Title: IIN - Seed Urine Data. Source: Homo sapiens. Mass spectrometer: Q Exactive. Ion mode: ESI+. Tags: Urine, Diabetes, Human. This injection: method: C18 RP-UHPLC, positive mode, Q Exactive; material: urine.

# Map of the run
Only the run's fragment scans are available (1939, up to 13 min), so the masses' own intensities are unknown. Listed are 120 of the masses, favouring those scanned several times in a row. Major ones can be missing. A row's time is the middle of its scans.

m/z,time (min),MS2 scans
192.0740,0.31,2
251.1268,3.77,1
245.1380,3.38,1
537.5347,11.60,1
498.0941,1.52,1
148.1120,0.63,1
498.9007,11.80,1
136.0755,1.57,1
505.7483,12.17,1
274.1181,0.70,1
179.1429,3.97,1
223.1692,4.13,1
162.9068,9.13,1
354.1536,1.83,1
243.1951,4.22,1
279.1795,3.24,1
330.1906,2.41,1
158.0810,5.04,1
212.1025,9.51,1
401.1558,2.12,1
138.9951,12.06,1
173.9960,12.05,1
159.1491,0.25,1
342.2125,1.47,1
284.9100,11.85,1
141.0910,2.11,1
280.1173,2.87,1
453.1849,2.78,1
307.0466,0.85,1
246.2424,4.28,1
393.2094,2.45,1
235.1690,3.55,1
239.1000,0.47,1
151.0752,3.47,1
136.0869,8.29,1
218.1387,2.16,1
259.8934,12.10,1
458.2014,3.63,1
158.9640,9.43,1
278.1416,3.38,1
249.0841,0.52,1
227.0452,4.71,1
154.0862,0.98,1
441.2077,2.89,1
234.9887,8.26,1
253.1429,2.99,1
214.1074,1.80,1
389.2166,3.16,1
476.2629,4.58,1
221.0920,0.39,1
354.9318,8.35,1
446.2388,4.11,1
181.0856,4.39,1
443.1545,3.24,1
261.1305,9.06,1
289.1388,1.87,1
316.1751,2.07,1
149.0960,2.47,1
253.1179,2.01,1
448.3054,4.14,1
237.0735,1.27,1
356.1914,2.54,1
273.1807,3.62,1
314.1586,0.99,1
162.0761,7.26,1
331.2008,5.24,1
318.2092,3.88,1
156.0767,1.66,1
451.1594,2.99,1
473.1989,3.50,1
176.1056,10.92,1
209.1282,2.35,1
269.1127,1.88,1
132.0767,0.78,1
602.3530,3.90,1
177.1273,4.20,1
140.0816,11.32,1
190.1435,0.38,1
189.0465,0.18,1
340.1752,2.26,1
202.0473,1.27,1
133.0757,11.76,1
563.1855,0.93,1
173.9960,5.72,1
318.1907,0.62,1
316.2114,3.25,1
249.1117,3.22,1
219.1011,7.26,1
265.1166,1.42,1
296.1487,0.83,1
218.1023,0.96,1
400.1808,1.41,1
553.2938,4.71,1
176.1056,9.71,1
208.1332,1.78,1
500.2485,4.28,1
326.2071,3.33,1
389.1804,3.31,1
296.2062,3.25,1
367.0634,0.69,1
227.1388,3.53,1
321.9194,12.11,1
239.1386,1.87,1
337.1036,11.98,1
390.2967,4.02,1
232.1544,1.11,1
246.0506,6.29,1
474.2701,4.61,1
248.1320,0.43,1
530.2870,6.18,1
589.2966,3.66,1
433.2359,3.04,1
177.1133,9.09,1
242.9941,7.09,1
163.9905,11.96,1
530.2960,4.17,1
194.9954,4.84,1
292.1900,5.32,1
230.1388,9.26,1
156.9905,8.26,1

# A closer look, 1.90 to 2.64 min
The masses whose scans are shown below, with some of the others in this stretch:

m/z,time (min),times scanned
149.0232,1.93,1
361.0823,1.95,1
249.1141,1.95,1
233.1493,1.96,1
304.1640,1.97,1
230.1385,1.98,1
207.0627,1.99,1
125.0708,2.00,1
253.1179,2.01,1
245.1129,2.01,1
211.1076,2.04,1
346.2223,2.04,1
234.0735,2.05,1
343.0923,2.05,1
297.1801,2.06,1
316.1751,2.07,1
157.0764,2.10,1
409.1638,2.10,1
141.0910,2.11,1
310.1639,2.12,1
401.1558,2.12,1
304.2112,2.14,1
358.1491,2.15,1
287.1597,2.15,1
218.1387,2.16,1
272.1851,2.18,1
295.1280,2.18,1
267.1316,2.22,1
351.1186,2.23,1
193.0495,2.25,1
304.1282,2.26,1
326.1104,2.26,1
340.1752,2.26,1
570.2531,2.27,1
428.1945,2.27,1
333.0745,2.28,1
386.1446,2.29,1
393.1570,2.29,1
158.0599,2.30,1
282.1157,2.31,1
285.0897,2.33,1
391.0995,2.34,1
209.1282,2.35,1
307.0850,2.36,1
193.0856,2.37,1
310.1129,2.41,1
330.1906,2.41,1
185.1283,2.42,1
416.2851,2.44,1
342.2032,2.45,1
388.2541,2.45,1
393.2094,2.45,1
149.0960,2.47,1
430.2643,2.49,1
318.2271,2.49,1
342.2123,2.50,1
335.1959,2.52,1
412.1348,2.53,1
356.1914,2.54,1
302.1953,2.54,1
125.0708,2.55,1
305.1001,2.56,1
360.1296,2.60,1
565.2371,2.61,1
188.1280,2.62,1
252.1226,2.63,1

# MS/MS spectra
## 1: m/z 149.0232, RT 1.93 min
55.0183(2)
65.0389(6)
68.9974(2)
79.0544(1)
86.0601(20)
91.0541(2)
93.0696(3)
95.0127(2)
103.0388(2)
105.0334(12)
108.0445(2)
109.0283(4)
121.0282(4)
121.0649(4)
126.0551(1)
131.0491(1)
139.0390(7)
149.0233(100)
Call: Ion formula probably C8H5O3+.

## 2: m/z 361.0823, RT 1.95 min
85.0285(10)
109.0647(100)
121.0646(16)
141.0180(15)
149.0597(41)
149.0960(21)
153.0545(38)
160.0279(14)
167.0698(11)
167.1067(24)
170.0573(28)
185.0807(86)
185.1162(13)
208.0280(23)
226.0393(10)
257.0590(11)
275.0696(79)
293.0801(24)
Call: Fragments with one fitting formula: 153.0545 C8H9O3+, 149.0960 C10H13O+, 121.0646 C8H9O+, 109.0647 C7H9O+, 85.0285 C4H5O2+.

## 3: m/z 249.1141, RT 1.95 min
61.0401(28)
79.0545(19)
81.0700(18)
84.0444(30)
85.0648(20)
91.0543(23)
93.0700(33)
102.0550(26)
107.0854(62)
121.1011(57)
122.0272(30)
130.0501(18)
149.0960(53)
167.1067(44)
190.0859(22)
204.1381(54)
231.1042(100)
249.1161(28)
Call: Neutral losses: H2O to 231.1042. Fragments with one fitting formula: 149.0960 C10H13O+, 121.1011 C9H13+, 107.0854 C8H11+, 93.0700 C7H9+, 91.0543 C7H7+, 85.0648 C5H9O+, 81.0700 C6H9+, 79.0545 C6H7+. Often a marker: 91.0543 (benzyl or tropylium); isomers are possible.

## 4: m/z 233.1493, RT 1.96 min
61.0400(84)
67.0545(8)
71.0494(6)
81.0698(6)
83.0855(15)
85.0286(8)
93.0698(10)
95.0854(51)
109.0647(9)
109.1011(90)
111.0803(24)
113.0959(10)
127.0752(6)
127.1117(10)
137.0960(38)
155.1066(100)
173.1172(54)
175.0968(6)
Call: Likely formula C10H20N2O4 ([M+H]+, ion C10H21N2O4+).
Annotated peaks:
- m/z 67.0545 C5H7+ loss of C5H14N2O4
- m/z 71.0494 C4H7O+ loss of C6H14N2O3
- m/z 81.0698 C6H9+ loss of C4H12N2O4
- m/z 83.0855 C6H11+ loss of C4H10N2O4
- m/z 85.0286 C4H5O2+ loss of C6H16N2O2
- m/z 93.0698 C7H9+
- m/z 95.0854 C7H11+ loss of C3H10N2O4
- m/z 109.0647 C7H9O+
- m/z 109.1011 C8H13+ loss of C2H8N2O4
- m/z 111.0803 C7H11O+ loss of C3H10N2O3
- m/z 113.0959 C7H13O+ loss of C3H8N2O3
- m/z 127.0752 C7H11O2+ loss of C3H10N2O2
- m/z 127.1117 C8H15O+ loss of C2H6N2O3
- m/z 137.0960 C9H13O+
- m/z 155.1066 C9H15O2+ loss of CH6N2O2
- m/z 173.1172 C9H17O3+ loss of CH4N2O
- m/z 175.0968 C8H15O4+ loss of C2H6N2

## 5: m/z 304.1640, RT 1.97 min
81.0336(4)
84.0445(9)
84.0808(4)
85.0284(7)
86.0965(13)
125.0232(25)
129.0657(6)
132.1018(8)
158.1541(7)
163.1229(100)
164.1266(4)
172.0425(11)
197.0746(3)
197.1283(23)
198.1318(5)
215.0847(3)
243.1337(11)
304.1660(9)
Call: Fragments with one fitting formula: 163.1229 C10H15N2+, 158.1541 C9H20NO+, 132.1018 C6H14NO2+, 129.0657 C5H9N2O2+, 125.0232 C6H5O3+, 86.0965 C5H12N+, 85.0284 C4H5O2+, 84.0445 C4H6NO+.

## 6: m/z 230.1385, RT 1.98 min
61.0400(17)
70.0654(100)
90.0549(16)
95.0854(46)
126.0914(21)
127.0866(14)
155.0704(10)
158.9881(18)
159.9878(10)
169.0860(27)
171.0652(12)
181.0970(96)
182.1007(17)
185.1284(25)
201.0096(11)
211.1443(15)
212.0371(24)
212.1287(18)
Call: Likely formula C11H19NO4 ([M+H]+, ion C11H20NO4+).
Annotated peaks:
- m/z 70.0654 C4H8N+ loss of C7H12O4
- m/z 90.0549 C3H8NO2+ loss of C8H12O2
- m/z 95.0854 C7H11+ loss of C4H9NO4
- m/z 126.0914 C7H12NO+ loss of C4H8O3
- m/z 155.0704 C8H11O3+ loss of C3H9NO
- m/z 169.0860 C9H13O3+ loss of C2H7NO
- m/z 171.0652 C8H11O4+ loss of C3H9N
- m/z 212.1287 C11H18NO3+ loss of H2O

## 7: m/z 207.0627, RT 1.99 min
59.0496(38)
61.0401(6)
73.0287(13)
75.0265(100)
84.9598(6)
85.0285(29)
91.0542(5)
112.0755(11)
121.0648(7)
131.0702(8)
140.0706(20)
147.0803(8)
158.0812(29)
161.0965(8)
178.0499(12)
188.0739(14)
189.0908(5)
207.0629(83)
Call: The ion is C9H12NaO4+. This ion alone may not settle the call.

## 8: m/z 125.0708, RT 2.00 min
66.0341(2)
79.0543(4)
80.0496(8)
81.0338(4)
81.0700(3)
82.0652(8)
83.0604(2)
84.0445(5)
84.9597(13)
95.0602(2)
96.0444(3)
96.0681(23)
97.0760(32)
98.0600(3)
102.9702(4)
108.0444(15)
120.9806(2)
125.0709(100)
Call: Likely formula C6H8N2O ([M+H]+, ion C6H9N2O+).
Annotated peaks:
- m/z 66.0341 C4H4N+ loss of C2H5NO
- m/z 80.0496 C5H6N+ loss of CH3NO
- m/z 81.0338 C5H5O+ loss of CH4N2
- m/z 82.0652 C5H8N+ loss of HNCO
- m/z 83.0604 C4H7N2+ loss of C2H2O
- m/z 84.0445 C4H6NO+ loss of C2H3N
- m/z 95.0602 C5H7N2+ loss of CH2O
- m/z 96.0444 C5H6NO+ loss of CH3N
- m/z 97.0760 C5H9N2+ loss of CO
- m/z 98.0600 C5H8NO+ loss of HCN
- m/z 108.0444 C6H6NO+ loss of NH3
- m/z 125.0709 C6H9N2O+ (precursor)

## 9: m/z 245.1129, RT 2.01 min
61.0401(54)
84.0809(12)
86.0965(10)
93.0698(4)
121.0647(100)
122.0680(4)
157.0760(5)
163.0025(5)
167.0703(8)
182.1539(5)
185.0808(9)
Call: Ion formula probably C10H17N2O5+. The call may need more than this one scan.
Candidates for C10H16N2O5 [M+H]+, with the chance of each:
- Prolylglutamic acid, O=C(O)CCC(NC(=O)C1CCCN1)C(=O)O 0.33
- not listed 0.67
Annotated peaks:
- m/z 84.0809 C5H10N+ loss of C5H7NO5
- m/z 86.0965 C5H12N+ loss of C5H5NO5
- m/z 121.0647 C8H9O+ loss of C2H8N2O4
- m/z 167.0703 C9H11O3+ loss of CH6N2O2
- m/z 185.0808 C9H13O4+ loss of CH4N2O

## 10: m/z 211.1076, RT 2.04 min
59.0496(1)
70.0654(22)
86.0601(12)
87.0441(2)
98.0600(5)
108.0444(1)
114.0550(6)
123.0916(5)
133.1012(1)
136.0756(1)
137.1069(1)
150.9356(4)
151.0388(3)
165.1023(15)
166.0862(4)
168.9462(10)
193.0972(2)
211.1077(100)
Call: The ion is C10H15N2O3+. Class: Carboxylic acids and derivatives.
Annotated peaks:
- m/z 59.0496 C3H7O+ loss of C7H8N2O2
- m/z 70.0654 C4H8N+ loss of C6H7NO3
- m/z 86.0601 C4H8NO+ loss of C6H7NO2
- m/z 87.0441 C4H7O2+ loss of C6H8N2O
- m/z 98.0600 C5H8NO+ loss of C5H7NO2
- m/z 108.0444 C6H6NO+ loss of C4H9NO2
- m/z 114.0550 C5H8NO2+ loss of C5H7NO
- m/z 123.0916 C7H11N2+ loss of C3H4O3
- m/z 136.0756 C8H10NO+ loss of C2H5NO2
- m/z 137.1069 C8H13N2+ loss of C2H2O3
- m/z 151.0388 C8H7O3+ loss of C2H8N2
- m/z 165.1023 C9H13N2O+ loss of CH2O2
- m/z 166.0862 C9H12NO2+ loss of CH3NO
- m/z 193.0972 C10H13N2O2+ loss of H2O
- m/z 211.1077 C10H15N2O3+ (precursor)

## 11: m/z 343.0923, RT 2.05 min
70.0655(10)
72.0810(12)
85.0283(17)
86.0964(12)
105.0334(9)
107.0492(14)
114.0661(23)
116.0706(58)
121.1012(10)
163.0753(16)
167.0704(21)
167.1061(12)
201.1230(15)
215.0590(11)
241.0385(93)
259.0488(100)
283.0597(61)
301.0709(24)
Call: Fragments with one fitting formula: 121.1012 C9H13+, 116.0706 C5H10NO2+, 114.0661 C4H8N3O+, 107.0492 C7H7O+, 86.0964 C5H12N+, 85.0283 C4H5O2+, 72.0810 C4H10N+, 70.0655 C4H8N+.

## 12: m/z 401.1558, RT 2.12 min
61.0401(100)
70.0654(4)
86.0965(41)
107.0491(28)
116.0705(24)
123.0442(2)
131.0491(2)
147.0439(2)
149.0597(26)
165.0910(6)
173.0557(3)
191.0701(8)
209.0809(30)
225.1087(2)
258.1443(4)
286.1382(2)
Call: Fragments with one fitting formula: 116.0705 C5H10NO2+, 107.0491 C7H7O+, 86.0965 C5H12N+. Often a marker: 86.0965 (leucine or isoleucine immonium); isomers are possible. Candidate ion formulas, none certain: C17H25N2O9+ 0.31; C18H29N2O4S2+ 0.13.

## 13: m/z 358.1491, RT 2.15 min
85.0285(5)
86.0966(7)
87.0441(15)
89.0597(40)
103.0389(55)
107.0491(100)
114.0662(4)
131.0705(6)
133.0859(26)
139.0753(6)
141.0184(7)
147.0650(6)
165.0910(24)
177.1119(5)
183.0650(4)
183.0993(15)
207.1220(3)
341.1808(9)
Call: Likely formula C16H20O8 ([M+NH4]+, ion C16H24NO8+).
Candidates for C16H20O8 [M+NH4]+, with the chance of each:
- CC(=O)CCc1ccc(OC2OC(C(=O)O)C(O)C(O)C2O)cc1 (in silico) 0.20
- not listed 0.80
Annotated peaks:
- m/z 85.0285 C4H5O2+
- m/z 87.0441 C4H7O2+
- m/z 89.0597 C4H9O2+
- m/z 103.0389 C4H7O3+
- m/z 107.0491 C7H7O+
- m/z 131.0705 C6H11O3+
- m/z 133.0859 C6H13O3+
- m/z 139.0753 C8H11O2+
- m/z 141.0184 C6H5O4+
- m/z 147.0650 C6H11O4+
- m/z 165.0910 C10H13O2+ loss of C6H11NO6
- m/z 177.1119 C8H17O4+ loss of C8H7NO4

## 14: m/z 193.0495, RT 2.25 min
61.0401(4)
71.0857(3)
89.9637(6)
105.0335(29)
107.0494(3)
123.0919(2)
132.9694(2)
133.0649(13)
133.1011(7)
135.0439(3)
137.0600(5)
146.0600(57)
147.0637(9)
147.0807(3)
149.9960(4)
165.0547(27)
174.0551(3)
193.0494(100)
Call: Ion formula probably C10H9O4+.

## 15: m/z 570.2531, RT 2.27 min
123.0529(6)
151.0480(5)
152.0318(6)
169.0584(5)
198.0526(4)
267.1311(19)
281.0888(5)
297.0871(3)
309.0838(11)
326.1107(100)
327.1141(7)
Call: No annotation.

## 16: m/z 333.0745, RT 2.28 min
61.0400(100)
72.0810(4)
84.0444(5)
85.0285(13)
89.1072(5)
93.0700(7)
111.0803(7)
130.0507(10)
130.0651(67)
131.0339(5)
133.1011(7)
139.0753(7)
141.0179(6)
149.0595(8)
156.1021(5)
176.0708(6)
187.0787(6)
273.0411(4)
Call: Candidate ion formulas, none certain: C12H17N2O7S+ 0.79. The first would be C12H16N2O7S as [M+H]+. Assuming C12H17N2O7S+: peaks explained: 187.0787 C9H15O2S+, 176.0708 C10H10NO2+, 156.1021 C8H14NO2+, 149.0595 C9H9O2+, 141.0179 C6H5O4+, 139.0753 C8H11O2+, 133.1011 C10H13+, 131.0339 C5H7O4+, 130.0651 C9H8N+, 130.0507 C5H8NO3+, 111.0803 C7H11O+, 93.0700 C7H9+, 89.1072 C4H13N2+, 85.0285 C4H5O2+, 84.0444 C4H6NO+, 72.0810 C4H10N+.

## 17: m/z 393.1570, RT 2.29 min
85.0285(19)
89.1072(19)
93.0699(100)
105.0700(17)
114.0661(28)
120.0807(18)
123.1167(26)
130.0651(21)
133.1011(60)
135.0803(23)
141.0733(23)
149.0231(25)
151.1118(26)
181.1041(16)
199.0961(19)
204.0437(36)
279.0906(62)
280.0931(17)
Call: Fragments with one fitting formula: 151.1118 C10H15O+, 135.0803 C9H11O+, 133.1011 C10H13+, 130.0651 C9H8N+, 123.1167 C9H15+, 120.0807 C8H10N+, 114.0661 C4H8N3O+, 105.0700 C8H9+, 93.0699 C7H9+, 89.1072 C4H13N2+, 85.0285 C4H5O2+. Often a marker: 130.0651 (indole methylene), 120.0807 (phenylalanine immonium); isomers are possible.

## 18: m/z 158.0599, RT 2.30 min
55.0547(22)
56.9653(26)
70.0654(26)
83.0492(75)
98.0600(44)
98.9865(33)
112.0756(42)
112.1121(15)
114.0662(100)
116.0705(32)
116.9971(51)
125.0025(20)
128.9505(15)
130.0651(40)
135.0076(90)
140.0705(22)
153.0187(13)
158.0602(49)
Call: Ion formula probably C10H8NO+.

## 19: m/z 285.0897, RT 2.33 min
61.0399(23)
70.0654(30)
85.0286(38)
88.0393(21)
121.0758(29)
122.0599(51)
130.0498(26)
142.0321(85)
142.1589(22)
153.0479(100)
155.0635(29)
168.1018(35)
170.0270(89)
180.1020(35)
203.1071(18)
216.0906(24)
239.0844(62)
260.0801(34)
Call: Likely formula C12H16N2O4S ([M+H]+, ion C12H17N2O4S+).
Annotated peaks:
- m/z 70.0654 C4H8N+
- m/z 85.0286 C4H5O2+
- m/z 88.0393 C3H6NO2+ loss of C9H11NO2S
- m/z 121.0758 C7H9N2+ loss of C5H8O4S
- m/z 122.0599 C7H8NO+ loss of C5H9NO3S
- m/z 130.0498 C5H8NO3+ loss of C7H9NOS
- m/z 142.0321 C6H8NOS+ loss of C6H9NO3
- m/z 153.0479 C7H9N2S+ loss of C5H8O4
- m/z 155.0635 C7H11N2S+ loss of C5H6O4
- m/z 168.1018 C9H14NO2+ loss of C3H3NO2S
- m/z 170.0270 C7H8NO2S+ loss of C5H9NO2
- m/z 180.1020 C10H14NO2+ loss of C2H3NO2S
- m/z 239.0844 C11H15N2O2S+ loss of CH2O2

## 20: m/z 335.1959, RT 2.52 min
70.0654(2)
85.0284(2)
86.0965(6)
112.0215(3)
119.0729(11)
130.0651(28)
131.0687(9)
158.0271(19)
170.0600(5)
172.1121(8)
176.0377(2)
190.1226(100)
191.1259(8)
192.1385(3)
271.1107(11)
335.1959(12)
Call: Ion formula probably C18H27N2O4+.
Annotated peaks:
- m/z 86.0965 C5H12N+
- m/z 119.0729 C8H9N+•
- m/z 130.0651 C9H8N+
- m/z 170.0600 C11H8NO+
- m/z 172.1121 C12H14N+ loss of C6H13NO4
- m/z 190.1226 C12H16NO+ loss of C6H11NO3
- m/z 335.1959 C18H27N2O4+ (precursor)

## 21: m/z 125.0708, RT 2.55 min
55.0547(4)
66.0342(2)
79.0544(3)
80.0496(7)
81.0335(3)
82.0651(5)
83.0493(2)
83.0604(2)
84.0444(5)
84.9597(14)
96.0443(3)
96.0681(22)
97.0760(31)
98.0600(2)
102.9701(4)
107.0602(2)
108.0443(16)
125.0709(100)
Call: Likely formula C6H8N2O ([M+H]+, ion C6H9N2O+).
Annotated peaks:
- m/z 55.0547 C4H7+ loss of C2H2N2O
- m/z 66.0342 C4H4N+ loss of C2H5NO
- m/z 80.0496 C5H6N+ loss of CH3NO
- m/z 81.0335 C5H5O+ loss of CH4N2
- m/z 82.0651 C5H8N+ loss of HNCO
- m/z 83.0493 C5H7O+ loss of CH2N2
- m/z 83.0604 C4H7N2+ loss of C2H2O
- m/z 84.0444 C4H6NO+ loss of C2H3N
- m/z 96.0443 C5H6NO+ loss of CH3N
- m/z 97.0760 C5H9N2+ loss of CO
- m/z 98.0600 C5H8NO+ loss of HCN
- m/z 107.0602 C6H7N2+ loss of H2O
- m/z 108.0443 C6H6NO+ loss of NH3
- m/z 125.0709 C6H9N2O+ (precursor)

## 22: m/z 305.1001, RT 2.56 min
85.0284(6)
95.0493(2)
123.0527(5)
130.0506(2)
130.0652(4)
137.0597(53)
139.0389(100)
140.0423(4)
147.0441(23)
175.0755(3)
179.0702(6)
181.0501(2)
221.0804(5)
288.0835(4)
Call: Tentatively Symplocosidin, COc1cc(C2Oc3cc(O)cc(O)c3CC2O)ccc1O (C16H16O6, [M+H]+). Class: Flavonoids.
Candidates for C16H16O6 [M+H]+, with the chance of each:
- Symplocosidin, COc1cc(C2Oc3cc(O)cc(O)c3CC2O)ccc1O 0.57
- 4'-O-Methylcatechin, COc1ccc(C2Oc3cc(O)cc(O)c3CC2O)cc1O 0.10
- not listed 0.33
Annotated peaks:
- m/z 85.0284 C4H5O2+
- m/z 137.0597 C8H9O2+ loss of C8H8O4
- m/z 139.0389 C7H7O3+ loss of C9H10O3
- m/z 147.0441 C9H7O2+ loss of C7H10O4
- m/z 179.0702 C10H11O3+ loss of C6H6O3
- m/z 221.0804 C12H13O4+ loss of C4H4O2

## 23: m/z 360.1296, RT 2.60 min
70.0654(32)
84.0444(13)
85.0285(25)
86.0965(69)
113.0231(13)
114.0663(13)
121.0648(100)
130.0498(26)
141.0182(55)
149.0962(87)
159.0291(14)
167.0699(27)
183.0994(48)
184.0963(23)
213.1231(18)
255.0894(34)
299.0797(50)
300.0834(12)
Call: Ion formula probably C15H22NO9+. This scan alone may not settle the call.
Annotated peaks:
- m/z 85.0285 C4H5O2+
- m/z 113.0231 C5H5O3+
- m/z 121.0648 C8H9O+
- m/z 141.0182 C6H5O4+
- m/z 149.0962 C10H13O+
- m/z 159.0291 C6H7O5+
- m/z 167.0699 C9H11O3+ loss of C6H11NO6
- m/z 184.0963 C9H14NO3+ loss of C6H8O6

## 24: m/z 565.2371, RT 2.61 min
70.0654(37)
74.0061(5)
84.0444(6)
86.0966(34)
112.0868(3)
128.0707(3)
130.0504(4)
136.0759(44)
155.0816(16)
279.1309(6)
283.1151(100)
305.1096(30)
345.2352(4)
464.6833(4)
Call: Fragments with one fitting formula: 155.0816 C7H11N2O2+, 136.0759 C8H10NO+, 86.0966 C5H12N+, 84.0444 C4H6NO+, 70.0654 C4H8N+. Often a marker: 136.0759 (tyrosine immonium), 86.0966 (leucine or isoleucine immonium), 70.0654 (proline immonium); isomers are possible. Candidate ion formulas, none certain: C26H34N6NaO7+ 0.13.

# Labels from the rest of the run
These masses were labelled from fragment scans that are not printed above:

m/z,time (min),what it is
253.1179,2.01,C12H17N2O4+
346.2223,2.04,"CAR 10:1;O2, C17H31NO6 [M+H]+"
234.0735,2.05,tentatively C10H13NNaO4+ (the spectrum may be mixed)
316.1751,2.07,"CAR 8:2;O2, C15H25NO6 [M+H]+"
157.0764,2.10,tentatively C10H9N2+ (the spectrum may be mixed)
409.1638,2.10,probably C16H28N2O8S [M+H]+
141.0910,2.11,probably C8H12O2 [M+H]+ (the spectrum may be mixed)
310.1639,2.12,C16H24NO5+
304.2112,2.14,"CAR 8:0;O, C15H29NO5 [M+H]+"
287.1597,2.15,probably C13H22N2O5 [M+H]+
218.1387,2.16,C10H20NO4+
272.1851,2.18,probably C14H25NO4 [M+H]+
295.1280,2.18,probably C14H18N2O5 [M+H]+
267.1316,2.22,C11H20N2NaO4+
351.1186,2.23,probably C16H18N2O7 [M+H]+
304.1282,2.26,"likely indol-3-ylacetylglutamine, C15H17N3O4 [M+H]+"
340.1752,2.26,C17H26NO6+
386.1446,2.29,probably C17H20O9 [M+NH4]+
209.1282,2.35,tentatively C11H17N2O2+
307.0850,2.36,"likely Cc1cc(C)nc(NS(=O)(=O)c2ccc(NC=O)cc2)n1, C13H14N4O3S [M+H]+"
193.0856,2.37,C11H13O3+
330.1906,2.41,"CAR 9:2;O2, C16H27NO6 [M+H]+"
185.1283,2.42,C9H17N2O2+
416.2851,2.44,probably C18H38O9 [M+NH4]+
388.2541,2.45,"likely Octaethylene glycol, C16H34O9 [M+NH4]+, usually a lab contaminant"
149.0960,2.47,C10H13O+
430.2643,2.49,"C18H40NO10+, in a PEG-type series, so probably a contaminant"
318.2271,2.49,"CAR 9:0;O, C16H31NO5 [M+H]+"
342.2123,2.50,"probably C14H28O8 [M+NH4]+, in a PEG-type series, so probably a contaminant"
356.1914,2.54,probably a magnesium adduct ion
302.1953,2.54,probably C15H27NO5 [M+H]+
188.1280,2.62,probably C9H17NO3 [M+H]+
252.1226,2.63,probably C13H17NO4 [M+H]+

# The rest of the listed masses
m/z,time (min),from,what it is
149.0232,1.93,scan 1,tentatively C8H5O3+
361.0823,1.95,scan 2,unassigned
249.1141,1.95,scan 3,unassigned
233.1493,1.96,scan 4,probably C10H20N2O4 [M+H]+
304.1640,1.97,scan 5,unassigned
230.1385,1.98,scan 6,probably C11H19NO4 [M+H]+
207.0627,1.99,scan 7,probably C9H12NaO4+
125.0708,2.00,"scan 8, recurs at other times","probably C6H8N2O [M+H]+ (perhaps background, or a peak's tail)"
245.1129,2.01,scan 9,tentatively C10H17N2O5+
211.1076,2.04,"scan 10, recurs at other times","C10H15N2O3+ (perhaps background, or a peak's tail)"
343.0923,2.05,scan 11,unassigned
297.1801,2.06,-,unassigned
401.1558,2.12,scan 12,unassigned
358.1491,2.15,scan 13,probably C16H20O8 [M+NH4]+
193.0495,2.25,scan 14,tentatively C10H9O4+
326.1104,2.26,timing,probably [M+Na]+ of the molecule that gives 304.1282 (likely indol-3-ylacetylglutamine)
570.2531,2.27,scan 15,unassigned
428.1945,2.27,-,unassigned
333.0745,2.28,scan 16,unassigned
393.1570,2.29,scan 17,unassigned
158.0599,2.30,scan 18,tentatively C10H8NO+
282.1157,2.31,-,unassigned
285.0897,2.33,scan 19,probably C12H16N2O4S [M+H]+
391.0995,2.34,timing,probably [M+Na]+ of the molecule that gives 386.1446 (C17H20O9)
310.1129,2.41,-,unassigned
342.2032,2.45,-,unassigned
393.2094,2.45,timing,"probably [M+Na]+ of the molecule that gives 388.2541 (likely Octaethylene glycol), usually a lab contaminant"
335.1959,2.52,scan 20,tentatively C18H27N2O4+
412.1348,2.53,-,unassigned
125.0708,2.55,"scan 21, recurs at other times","probably C6H8N2O [M+H]+ (perhaps background, or a peak's tail)"
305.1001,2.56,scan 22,"tentatively Symplocosidin, C16H16O6 [M+H]+"
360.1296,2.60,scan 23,tentatively C15H22NO9+
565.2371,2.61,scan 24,unassigned

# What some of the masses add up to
- At 2.26 min, 2 masses probably come from one molecule, likely indol-3-ylacetylglutamine (C15H17N3O4): 304.1282 [M+H]+ and 326.1104 [M+Na]+.
- At 2.29 min, 2 masses probably come from one molecule, C17H20O9: 386.1446 [M+NH4]+ and 391.0995 [M+Na]+.
- At 2.45 min, 2 masses probably come from one molecule, likely Octaethylene glycol (C16H34O9), usually a lab contaminant: 388.2541 [M+NH4]+ and 393.2094 [M+Na]+.